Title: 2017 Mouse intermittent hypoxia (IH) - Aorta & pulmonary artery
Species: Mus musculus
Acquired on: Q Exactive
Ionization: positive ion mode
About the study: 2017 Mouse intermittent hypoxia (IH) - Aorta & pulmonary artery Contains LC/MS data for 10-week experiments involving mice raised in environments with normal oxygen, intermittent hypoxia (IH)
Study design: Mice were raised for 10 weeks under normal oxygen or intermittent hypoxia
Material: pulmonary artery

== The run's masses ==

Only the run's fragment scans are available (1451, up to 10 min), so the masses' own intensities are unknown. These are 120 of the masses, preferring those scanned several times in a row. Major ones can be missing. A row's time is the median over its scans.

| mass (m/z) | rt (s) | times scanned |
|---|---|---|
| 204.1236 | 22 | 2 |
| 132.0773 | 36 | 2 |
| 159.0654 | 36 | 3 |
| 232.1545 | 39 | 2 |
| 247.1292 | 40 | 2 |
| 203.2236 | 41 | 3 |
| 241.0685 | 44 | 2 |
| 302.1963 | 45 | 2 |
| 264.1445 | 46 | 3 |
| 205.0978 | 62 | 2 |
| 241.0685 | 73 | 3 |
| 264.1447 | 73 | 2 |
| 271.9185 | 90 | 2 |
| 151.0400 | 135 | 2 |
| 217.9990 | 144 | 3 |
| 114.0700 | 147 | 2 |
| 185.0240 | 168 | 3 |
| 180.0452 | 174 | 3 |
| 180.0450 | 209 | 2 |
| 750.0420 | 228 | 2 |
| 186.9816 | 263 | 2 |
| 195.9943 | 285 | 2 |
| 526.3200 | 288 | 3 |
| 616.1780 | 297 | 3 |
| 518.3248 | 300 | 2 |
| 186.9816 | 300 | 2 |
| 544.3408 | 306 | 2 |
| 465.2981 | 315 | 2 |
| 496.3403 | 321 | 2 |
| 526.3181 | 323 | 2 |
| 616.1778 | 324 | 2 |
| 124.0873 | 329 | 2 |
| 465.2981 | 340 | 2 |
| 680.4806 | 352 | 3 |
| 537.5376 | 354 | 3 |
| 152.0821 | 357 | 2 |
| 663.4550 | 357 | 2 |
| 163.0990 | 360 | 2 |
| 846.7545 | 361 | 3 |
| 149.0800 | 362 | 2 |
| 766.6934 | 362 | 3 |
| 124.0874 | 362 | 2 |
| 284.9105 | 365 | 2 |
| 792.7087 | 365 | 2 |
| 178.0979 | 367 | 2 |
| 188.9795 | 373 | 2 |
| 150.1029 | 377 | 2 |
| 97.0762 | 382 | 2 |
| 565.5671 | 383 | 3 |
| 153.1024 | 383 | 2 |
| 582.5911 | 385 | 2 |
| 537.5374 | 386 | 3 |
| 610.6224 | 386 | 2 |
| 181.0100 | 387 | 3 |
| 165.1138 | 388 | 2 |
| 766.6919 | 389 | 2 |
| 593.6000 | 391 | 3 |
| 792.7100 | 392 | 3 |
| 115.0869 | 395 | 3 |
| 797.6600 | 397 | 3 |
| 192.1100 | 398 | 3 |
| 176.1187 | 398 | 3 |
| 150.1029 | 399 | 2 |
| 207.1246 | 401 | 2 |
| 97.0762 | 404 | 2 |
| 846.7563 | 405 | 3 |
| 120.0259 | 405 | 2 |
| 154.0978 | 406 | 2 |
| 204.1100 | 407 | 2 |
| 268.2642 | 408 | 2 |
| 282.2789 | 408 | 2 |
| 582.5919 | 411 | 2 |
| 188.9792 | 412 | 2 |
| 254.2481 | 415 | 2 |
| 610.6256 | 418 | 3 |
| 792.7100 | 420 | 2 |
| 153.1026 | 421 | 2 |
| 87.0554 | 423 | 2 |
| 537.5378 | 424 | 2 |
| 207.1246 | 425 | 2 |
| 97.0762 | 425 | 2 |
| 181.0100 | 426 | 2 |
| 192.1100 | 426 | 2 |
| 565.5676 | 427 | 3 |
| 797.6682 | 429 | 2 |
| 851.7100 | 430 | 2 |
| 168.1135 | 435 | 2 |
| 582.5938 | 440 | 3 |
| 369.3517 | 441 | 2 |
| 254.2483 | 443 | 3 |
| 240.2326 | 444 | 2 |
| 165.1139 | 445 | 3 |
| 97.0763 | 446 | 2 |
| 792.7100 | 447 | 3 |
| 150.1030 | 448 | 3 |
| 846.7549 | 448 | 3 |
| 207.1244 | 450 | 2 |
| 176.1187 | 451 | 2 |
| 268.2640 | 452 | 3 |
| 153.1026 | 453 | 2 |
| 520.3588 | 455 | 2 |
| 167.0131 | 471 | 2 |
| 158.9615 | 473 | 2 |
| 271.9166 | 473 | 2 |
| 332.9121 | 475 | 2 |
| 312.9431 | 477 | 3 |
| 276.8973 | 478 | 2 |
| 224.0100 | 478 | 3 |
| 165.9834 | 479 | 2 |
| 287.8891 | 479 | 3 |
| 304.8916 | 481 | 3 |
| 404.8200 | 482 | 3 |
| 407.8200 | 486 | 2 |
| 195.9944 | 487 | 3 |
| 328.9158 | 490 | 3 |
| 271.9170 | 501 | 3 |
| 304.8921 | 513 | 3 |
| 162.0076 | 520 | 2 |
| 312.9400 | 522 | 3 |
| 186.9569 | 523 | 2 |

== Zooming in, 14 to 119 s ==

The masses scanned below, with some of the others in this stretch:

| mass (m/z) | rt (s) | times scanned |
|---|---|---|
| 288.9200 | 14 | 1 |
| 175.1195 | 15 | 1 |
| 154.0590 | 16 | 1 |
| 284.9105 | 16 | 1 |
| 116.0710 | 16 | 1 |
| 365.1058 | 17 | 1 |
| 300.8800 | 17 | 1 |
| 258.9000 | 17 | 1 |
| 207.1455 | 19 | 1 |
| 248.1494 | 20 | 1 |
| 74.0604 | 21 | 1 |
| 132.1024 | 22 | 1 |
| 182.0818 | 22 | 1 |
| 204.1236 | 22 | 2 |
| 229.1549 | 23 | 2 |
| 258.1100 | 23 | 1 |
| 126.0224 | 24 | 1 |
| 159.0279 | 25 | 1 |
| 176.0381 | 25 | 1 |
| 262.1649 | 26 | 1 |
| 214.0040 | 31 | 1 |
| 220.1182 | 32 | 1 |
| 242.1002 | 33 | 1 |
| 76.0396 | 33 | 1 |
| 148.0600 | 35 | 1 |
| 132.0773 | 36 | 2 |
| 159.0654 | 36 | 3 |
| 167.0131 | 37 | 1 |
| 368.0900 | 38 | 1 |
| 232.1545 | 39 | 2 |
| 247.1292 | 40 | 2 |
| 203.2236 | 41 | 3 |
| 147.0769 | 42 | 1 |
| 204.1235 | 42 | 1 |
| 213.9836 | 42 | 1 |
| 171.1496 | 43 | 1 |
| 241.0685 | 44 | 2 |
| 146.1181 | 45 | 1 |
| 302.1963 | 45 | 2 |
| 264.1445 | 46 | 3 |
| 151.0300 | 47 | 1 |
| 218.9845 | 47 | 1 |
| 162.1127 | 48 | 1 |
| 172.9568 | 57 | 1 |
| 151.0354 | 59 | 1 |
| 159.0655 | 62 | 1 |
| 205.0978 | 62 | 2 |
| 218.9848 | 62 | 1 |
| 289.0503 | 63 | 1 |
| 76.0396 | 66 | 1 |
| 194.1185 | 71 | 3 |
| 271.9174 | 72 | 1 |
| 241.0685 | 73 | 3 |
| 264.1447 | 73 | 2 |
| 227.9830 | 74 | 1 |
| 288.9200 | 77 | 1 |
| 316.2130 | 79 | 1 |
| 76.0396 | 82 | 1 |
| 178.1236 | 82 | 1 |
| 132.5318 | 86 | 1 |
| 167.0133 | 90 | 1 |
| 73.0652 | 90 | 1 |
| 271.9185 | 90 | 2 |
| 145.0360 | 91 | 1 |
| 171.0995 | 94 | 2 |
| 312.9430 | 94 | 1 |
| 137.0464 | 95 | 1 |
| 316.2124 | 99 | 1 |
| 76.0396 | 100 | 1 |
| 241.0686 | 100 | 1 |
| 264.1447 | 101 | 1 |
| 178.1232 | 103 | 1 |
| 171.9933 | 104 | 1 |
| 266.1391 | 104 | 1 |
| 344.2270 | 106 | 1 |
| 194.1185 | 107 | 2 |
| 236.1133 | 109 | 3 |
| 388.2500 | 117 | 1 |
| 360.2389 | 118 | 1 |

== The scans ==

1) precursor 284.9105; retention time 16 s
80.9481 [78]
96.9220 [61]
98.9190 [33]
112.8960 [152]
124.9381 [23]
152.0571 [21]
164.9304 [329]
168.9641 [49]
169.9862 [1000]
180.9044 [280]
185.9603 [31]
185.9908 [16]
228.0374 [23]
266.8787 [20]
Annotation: Likely inorganic or metal-containing ion.

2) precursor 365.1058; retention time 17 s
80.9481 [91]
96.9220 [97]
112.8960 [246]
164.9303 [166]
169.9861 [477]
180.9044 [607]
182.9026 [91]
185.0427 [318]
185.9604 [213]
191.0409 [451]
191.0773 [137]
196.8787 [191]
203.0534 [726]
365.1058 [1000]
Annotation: Tentative composition C12H22NaO11+.

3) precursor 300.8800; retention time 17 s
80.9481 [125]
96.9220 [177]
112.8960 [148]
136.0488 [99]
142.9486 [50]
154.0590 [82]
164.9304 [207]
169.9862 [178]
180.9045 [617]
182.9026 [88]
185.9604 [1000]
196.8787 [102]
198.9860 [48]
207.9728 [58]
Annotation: Likely inorganic or metal-containing ion.

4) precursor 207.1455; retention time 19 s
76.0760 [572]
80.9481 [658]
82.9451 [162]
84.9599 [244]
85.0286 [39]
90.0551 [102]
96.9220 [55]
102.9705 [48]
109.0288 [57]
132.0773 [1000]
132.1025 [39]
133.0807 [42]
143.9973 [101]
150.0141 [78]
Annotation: By mass alone: 90.0551 C3H8NO2+, 76.0760 C3H10NO+. Formula: undetermined. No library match.

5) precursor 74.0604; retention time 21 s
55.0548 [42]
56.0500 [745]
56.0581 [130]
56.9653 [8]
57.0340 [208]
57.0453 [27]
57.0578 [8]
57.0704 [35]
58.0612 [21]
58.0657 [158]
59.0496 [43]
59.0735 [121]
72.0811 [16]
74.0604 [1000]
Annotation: C3H8NO+; most likely C3H7NO as [M+H]+. No structure assigned.
Annotated peaks: 74.0604 C3H8NO+ (precursor); 57.0340 C3H5O+ (NH3 lost); 56.0500 C3H6N+ (H2O lost)
Chance of each structure for C3H7NO [M+H]+: Aminoacetone, CC(=O)CN (0.31); none of these (0.69)

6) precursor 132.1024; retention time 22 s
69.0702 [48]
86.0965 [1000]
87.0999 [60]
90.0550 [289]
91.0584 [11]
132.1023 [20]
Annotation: Tentatively Leucine, CC(C)CC(N)C(=O)O or a related isomer (C6H13NO2, [M+H]+). Class: Carboxylic acids and derivatives.
Annotated peaks: 132.1023 C6H14NO2+ (precursor); 90.0550 C3H8NO2+ (C3H6 lost); 86.0965 C5H12N+ (CH2O2 lost); 69.0702 C5H9+ (CH5NO2 lost)

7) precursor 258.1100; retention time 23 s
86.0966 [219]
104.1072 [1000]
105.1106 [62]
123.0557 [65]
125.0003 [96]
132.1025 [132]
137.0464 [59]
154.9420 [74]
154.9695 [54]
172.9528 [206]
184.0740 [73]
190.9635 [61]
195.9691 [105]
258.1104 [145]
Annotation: By mass alone: 132.1025 C6H14NO2+, 123.0557 C6H7N2O+, 104.1072 C5H14NO+, 86.0966 C5H12N+. Often a marker: 104.1072 (choline); isomers are possible. Formula candidates: C8H21NO6P+, score 0.17. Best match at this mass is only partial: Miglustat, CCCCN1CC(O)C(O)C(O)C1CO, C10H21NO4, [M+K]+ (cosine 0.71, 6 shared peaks).

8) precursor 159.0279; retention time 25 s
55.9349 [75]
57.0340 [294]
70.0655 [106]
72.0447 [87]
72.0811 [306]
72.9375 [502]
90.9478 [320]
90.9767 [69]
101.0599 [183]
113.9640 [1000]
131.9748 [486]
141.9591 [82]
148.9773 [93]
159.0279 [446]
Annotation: Likely inorganic or metal-containing ion. This scan alone may not settle the call.

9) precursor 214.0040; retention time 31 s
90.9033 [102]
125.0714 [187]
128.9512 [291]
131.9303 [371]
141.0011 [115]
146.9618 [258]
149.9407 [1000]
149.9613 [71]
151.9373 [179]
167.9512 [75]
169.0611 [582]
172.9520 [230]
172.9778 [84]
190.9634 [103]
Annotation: Likely inorganic or metal-containing ion.

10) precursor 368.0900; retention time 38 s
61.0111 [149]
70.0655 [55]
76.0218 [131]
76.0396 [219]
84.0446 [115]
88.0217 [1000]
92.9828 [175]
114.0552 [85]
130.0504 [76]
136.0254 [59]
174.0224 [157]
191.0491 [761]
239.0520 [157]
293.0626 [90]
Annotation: Formula candidates: C16H19FN3O2S2+, score 0.78. If right, neutral C16H18FN3O2S2, [M+H]+. Assuming C16H19FN3O2S2+: peaks explained: 136.0254 C4H10NS2+, 114.0552 C5H8NO2+, 92.9828 C2H5S2+, 88.0217 C3H6NS+, 84.0446 C4H6NO+, 76.0396 C2H6NO2+, 76.0218 C2H6NS+, 70.0655 C4H8N+, 61.0111 C2H5S+. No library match.

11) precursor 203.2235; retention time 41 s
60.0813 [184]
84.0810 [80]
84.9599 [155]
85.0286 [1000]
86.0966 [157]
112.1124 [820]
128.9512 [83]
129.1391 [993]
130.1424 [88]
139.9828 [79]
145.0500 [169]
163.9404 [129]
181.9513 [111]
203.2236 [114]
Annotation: The ion is C10H27N4+. Much of the strong signal is not assigned to this ion.

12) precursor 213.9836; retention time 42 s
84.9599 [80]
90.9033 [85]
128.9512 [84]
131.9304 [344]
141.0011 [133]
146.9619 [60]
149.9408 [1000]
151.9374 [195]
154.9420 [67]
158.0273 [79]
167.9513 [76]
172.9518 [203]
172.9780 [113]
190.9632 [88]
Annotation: Likely inorganic or metal-containing ion.

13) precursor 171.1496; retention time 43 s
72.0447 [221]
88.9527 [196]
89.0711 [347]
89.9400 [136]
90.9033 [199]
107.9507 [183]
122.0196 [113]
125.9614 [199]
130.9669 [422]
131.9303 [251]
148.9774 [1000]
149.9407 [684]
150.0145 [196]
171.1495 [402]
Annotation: Tentative composition C9H19N2O+. Much of the strong signal is not assigned to this ion.

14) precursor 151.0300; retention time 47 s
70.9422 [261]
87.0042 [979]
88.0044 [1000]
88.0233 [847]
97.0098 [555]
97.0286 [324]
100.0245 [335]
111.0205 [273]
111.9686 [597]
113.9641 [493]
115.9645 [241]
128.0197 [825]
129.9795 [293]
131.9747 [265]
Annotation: Formula: undetermined. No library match.

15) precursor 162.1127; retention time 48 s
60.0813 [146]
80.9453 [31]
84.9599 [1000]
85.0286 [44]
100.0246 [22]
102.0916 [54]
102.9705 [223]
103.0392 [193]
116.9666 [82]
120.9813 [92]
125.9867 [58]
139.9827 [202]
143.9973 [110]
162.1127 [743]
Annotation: The ion is C7H16NO3+. Much of the strong signal is not assigned to this ion.

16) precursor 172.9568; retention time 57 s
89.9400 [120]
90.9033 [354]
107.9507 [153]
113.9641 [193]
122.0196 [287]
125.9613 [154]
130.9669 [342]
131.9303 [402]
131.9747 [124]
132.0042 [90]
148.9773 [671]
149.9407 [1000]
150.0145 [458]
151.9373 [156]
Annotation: Likely inorganic or metal-containing ion.

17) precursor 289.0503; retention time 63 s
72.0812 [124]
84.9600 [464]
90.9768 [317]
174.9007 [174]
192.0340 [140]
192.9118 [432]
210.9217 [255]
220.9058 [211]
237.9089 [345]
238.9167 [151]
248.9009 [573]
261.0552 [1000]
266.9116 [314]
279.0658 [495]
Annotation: Losses from the precursor: CO to 261.0552. By mass alone: 72.0812 C4H10N+. Formula: undetermined. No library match.

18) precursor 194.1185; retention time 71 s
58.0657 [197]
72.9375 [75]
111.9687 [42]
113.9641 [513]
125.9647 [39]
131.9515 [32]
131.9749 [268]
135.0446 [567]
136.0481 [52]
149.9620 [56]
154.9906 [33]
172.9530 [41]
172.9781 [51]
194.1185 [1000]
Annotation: C11H16NO2+; most likely C11H15NO2 as [M+H]+. No structure assigned.

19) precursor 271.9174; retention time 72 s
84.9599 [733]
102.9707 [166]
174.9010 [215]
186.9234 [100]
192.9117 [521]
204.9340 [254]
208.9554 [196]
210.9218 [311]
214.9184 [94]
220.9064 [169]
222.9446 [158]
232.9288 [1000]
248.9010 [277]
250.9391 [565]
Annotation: Likely inorganic or metal-containing ion.

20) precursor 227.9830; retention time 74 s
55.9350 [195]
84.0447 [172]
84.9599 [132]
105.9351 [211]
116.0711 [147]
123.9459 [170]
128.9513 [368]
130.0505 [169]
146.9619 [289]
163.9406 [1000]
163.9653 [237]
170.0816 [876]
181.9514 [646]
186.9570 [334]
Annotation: Likely inorganic or metal-containing ion.

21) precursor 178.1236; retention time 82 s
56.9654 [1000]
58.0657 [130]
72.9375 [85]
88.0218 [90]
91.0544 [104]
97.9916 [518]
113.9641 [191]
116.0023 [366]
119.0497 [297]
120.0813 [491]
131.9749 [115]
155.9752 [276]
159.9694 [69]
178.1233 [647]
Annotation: Tentative composition C11H16NO+. Much of the strong signal is not assigned to this ion.

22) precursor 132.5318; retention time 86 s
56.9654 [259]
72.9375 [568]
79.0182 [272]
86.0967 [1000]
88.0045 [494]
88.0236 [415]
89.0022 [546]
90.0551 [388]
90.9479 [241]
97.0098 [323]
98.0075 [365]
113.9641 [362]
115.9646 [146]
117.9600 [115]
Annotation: Formula: undetermined. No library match.

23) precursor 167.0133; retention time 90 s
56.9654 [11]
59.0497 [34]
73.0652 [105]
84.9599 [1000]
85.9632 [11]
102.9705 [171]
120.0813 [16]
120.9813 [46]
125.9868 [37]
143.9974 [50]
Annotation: Likely inorganic or metal-containing ion.

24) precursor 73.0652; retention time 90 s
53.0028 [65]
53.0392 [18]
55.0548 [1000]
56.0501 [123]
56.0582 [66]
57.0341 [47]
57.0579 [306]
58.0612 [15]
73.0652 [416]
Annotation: C4H9O+; most likely C4H8O as [M+H]+. No structure assigned.
Annotated peaks: 73.0652 C4H9O+ (precursor); 57.0341 C3H5O+ (CH4 lost); 55.0548 C4H7+ (H2O lost)
Chance of each structure for C4H8O [M+H]+: 2-methylpropanal, CC(C)C=O (0.39); Butanone, CCC(C)=O (0.11); none of these (0.50)

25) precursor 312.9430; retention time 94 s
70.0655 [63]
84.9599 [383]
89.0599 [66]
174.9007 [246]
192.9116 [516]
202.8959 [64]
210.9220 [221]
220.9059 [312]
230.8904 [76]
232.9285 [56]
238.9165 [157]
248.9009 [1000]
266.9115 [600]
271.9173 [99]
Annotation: Likely inorganic or metal-containing ion.

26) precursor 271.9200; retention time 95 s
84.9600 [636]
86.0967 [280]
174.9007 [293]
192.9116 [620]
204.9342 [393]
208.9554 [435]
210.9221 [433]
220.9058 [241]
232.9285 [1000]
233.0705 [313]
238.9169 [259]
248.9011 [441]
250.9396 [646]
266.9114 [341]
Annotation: Likely inorganic or metal-containing ion.

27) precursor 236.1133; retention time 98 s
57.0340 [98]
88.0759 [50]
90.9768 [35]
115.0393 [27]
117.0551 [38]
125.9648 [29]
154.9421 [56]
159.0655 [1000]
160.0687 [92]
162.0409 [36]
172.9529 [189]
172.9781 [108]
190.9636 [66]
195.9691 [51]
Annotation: [M+NH4]+ of C9H14O6; best candidate, uncertain: triacetin, CC(=O)OCC(COC(C)=O)OC(C)=O.
Annotated peaks: 159.0655 C7H11O4+ (C2H7NO2 lost); 57.0340 C3H5O+
Chance of each structure for C9H14O6 [M+NH4]+: triacetin, CC(=O)OCC(COC(C)=O)OC(C)=O (0.67); none of these (0.33)

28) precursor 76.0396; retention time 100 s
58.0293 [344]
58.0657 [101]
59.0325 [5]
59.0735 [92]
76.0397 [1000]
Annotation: Tentative composition C2H6NO2+.
Annotated peaks: 76.0397 C2H6NO2+ (precursor); 58.0293 C2H4NO+ (H2O lost)
Chance of each structure for C2H5NO2 [M+H]+: Glycine, NCC(=O)O (0.18); 2-hydroxyacetamide, NC(=O)CO (0.10); 2-aminooxiran-2-ol, NC1(O)CO1 (0.05); 3-aminooxiran-2-ol, NC1OC1O (0.04); Acetohydroxamic acid, CC(=O)NO (0.04); none of these (0.59)

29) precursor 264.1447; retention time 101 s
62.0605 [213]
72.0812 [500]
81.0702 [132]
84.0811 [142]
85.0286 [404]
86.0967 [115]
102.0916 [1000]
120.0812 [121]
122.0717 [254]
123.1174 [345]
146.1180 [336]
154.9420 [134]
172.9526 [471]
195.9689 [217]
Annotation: Tentative composition C11H22NO6+. The call may need more than this one scan.
Annotated peaks: 146.1180 C7H16NO2+; 123.1174 C9H15+; 120.0812 C8H10N+; 102.0916 C5H12NO+; 86.0967 C5H12N+; 85.0286 C4H5O2+; 84.0811 C5H10N+; 81.0702 C6H9+; 72.0812 C4H10N+; 62.0605 C2H8NO+

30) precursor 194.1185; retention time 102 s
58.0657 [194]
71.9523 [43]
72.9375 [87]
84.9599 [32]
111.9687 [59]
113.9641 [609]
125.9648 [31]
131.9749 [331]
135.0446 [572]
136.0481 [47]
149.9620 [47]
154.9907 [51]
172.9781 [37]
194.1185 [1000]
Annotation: C11H16NO2+; most likely C11H15NO2 as [M+H]+. No structure assigned.

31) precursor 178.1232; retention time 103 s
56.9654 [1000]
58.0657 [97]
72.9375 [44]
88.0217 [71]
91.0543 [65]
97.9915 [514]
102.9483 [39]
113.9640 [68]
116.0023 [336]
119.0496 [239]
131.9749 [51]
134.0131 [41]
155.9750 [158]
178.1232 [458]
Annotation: Tentative composition C11H16NO+. The call may need more than this one scan. Much of the strong signal is not assigned to this ion.

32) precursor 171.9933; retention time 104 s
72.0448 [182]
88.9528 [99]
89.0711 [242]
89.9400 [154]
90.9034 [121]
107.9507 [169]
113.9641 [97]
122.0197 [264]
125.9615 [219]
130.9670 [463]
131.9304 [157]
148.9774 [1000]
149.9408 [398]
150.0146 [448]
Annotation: Likely inorganic or metal-containing ion.

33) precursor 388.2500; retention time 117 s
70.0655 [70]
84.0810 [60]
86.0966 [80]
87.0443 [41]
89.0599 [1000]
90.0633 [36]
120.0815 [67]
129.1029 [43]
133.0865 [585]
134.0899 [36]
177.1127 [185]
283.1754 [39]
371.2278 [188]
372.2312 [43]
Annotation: By mass alone: 133.0865 C6H13O3+, 120.0815 C8H10N+, 89.0599 C4H9O2+, 86.0966 C5H12N+, 84.0810 C5H10N+, 70.0655 C4H8N+. Often a marker: 133.0865 (polyethylene glycol unit), 89.0599 (polyethylene glycol unit); isomers are possible. Formula: undetermined. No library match.

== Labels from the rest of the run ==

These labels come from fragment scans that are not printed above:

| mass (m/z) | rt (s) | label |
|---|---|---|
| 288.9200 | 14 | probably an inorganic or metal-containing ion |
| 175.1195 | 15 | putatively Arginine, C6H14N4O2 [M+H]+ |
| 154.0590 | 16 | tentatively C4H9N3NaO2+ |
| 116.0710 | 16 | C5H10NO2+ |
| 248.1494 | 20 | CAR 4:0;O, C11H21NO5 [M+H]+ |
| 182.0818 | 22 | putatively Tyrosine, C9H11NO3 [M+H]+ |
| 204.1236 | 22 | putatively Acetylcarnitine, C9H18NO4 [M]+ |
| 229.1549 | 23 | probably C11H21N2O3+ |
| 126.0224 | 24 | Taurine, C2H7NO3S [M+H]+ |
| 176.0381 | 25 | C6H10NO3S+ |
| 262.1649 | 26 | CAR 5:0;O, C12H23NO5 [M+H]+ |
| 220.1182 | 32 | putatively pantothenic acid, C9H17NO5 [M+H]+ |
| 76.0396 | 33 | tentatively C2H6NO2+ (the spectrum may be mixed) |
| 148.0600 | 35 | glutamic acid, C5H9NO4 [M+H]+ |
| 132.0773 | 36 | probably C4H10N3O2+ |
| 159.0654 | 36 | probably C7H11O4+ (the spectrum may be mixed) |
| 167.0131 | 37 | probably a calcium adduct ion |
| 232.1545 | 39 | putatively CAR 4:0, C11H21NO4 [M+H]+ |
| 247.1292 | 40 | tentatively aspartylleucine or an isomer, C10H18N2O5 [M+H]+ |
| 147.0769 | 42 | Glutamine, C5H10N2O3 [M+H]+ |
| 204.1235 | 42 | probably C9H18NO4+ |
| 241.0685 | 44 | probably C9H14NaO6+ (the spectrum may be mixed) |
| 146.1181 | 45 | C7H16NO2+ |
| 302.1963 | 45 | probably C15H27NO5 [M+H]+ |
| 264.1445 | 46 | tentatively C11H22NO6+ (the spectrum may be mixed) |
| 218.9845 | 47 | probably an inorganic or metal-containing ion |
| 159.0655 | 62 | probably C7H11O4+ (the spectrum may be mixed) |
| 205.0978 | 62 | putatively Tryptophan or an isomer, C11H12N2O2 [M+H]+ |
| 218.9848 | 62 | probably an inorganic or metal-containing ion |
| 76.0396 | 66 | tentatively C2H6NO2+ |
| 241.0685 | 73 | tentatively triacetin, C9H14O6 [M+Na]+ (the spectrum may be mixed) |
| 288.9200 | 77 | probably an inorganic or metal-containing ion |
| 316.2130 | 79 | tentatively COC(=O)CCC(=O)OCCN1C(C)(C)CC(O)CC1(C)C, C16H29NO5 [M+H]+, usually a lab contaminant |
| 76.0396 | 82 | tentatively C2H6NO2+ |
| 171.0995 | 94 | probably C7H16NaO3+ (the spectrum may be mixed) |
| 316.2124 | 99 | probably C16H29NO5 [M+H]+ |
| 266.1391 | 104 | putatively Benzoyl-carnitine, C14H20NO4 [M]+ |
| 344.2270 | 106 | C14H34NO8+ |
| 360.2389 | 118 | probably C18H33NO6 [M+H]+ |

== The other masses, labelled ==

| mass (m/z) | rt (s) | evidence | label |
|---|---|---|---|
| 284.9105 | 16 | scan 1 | probably an inorganic or metal-containing ion |
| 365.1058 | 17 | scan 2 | tentatively C12H22NaO11+ |
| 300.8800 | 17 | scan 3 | probably an inorganic or metal-containing ion |
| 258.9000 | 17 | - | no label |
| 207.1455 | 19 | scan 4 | no label |
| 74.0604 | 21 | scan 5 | probably C3H7NO [M+H]+ |
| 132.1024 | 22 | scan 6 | tentatively Leucine or an isomer, C6H13NO2 [M+H]+ |
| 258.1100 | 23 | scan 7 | no label |
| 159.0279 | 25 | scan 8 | probably an inorganic or metal-containing ion |
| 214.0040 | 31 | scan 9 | probably an inorganic or metal-containing ion |
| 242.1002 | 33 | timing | probably [M+Na]+ of the molecule that gives 220.1182 (putatively pantothenic acid) |
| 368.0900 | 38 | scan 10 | no label |
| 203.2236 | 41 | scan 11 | probably C10H27N4+ (the spectrum may be mixed) |
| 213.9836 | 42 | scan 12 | probably an inorganic or metal-containing ion |
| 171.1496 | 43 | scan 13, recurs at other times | tentatively C9H19N2O+ (the spectrum may be mixed) (perhaps background, or a peak's tail) |
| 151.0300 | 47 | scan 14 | no label |
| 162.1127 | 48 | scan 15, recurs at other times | probably C7H16NO3+ (the spectrum may be mixed) (perhaps background, or a peak's tail) |
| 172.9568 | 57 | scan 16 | probably an inorganic or metal-containing ion |
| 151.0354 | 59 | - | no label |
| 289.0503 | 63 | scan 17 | no label |
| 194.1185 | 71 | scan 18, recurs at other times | probably C11H15NO2 [M+H]+ (perhaps background, or a peak's tail) |
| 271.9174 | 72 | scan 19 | probably an inorganic or metal-containing ion |
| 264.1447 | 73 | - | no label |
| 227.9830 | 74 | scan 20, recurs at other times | probably an inorganic or metal-containing ion (perhaps background, or a peak's tail) |
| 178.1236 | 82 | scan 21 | tentatively C11H16NO+ (the spectrum may be mixed) |
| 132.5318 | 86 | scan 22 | no label |
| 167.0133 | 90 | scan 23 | probably an inorganic or metal-containing ion |
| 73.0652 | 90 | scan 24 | probably C4H8O [M+H]+ |
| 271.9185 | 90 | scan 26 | probably an inorganic or metal-containing ion |
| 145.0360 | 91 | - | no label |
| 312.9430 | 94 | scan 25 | probably an inorganic or metal-containing ion |
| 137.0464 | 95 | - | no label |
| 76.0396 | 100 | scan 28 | tentatively C2H6NO2+ |
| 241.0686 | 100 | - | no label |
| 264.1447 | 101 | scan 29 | tentatively C11H22NO6+ |
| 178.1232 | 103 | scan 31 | tentatively C11H16NO+ (the spectrum may be mixed) |
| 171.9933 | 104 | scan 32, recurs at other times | probably an inorganic or metal-containing ion (perhaps background, or a peak's tail) |
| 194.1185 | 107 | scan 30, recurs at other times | probably C11H15NO2 [M+H]+ (perhaps background, or a peak's tail) |
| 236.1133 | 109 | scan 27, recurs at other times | tentatively triacetin, C9H14O6 [M+NH4]+ (perhaps background, or a peak's tail) |
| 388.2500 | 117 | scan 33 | no label |

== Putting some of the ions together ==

- At 32 s, 2 masses probably come from one molecule, putatively pantothenic acid (C9H17NO5): 220.1182 [M+H]+ and 242.1002 [M+Na]+.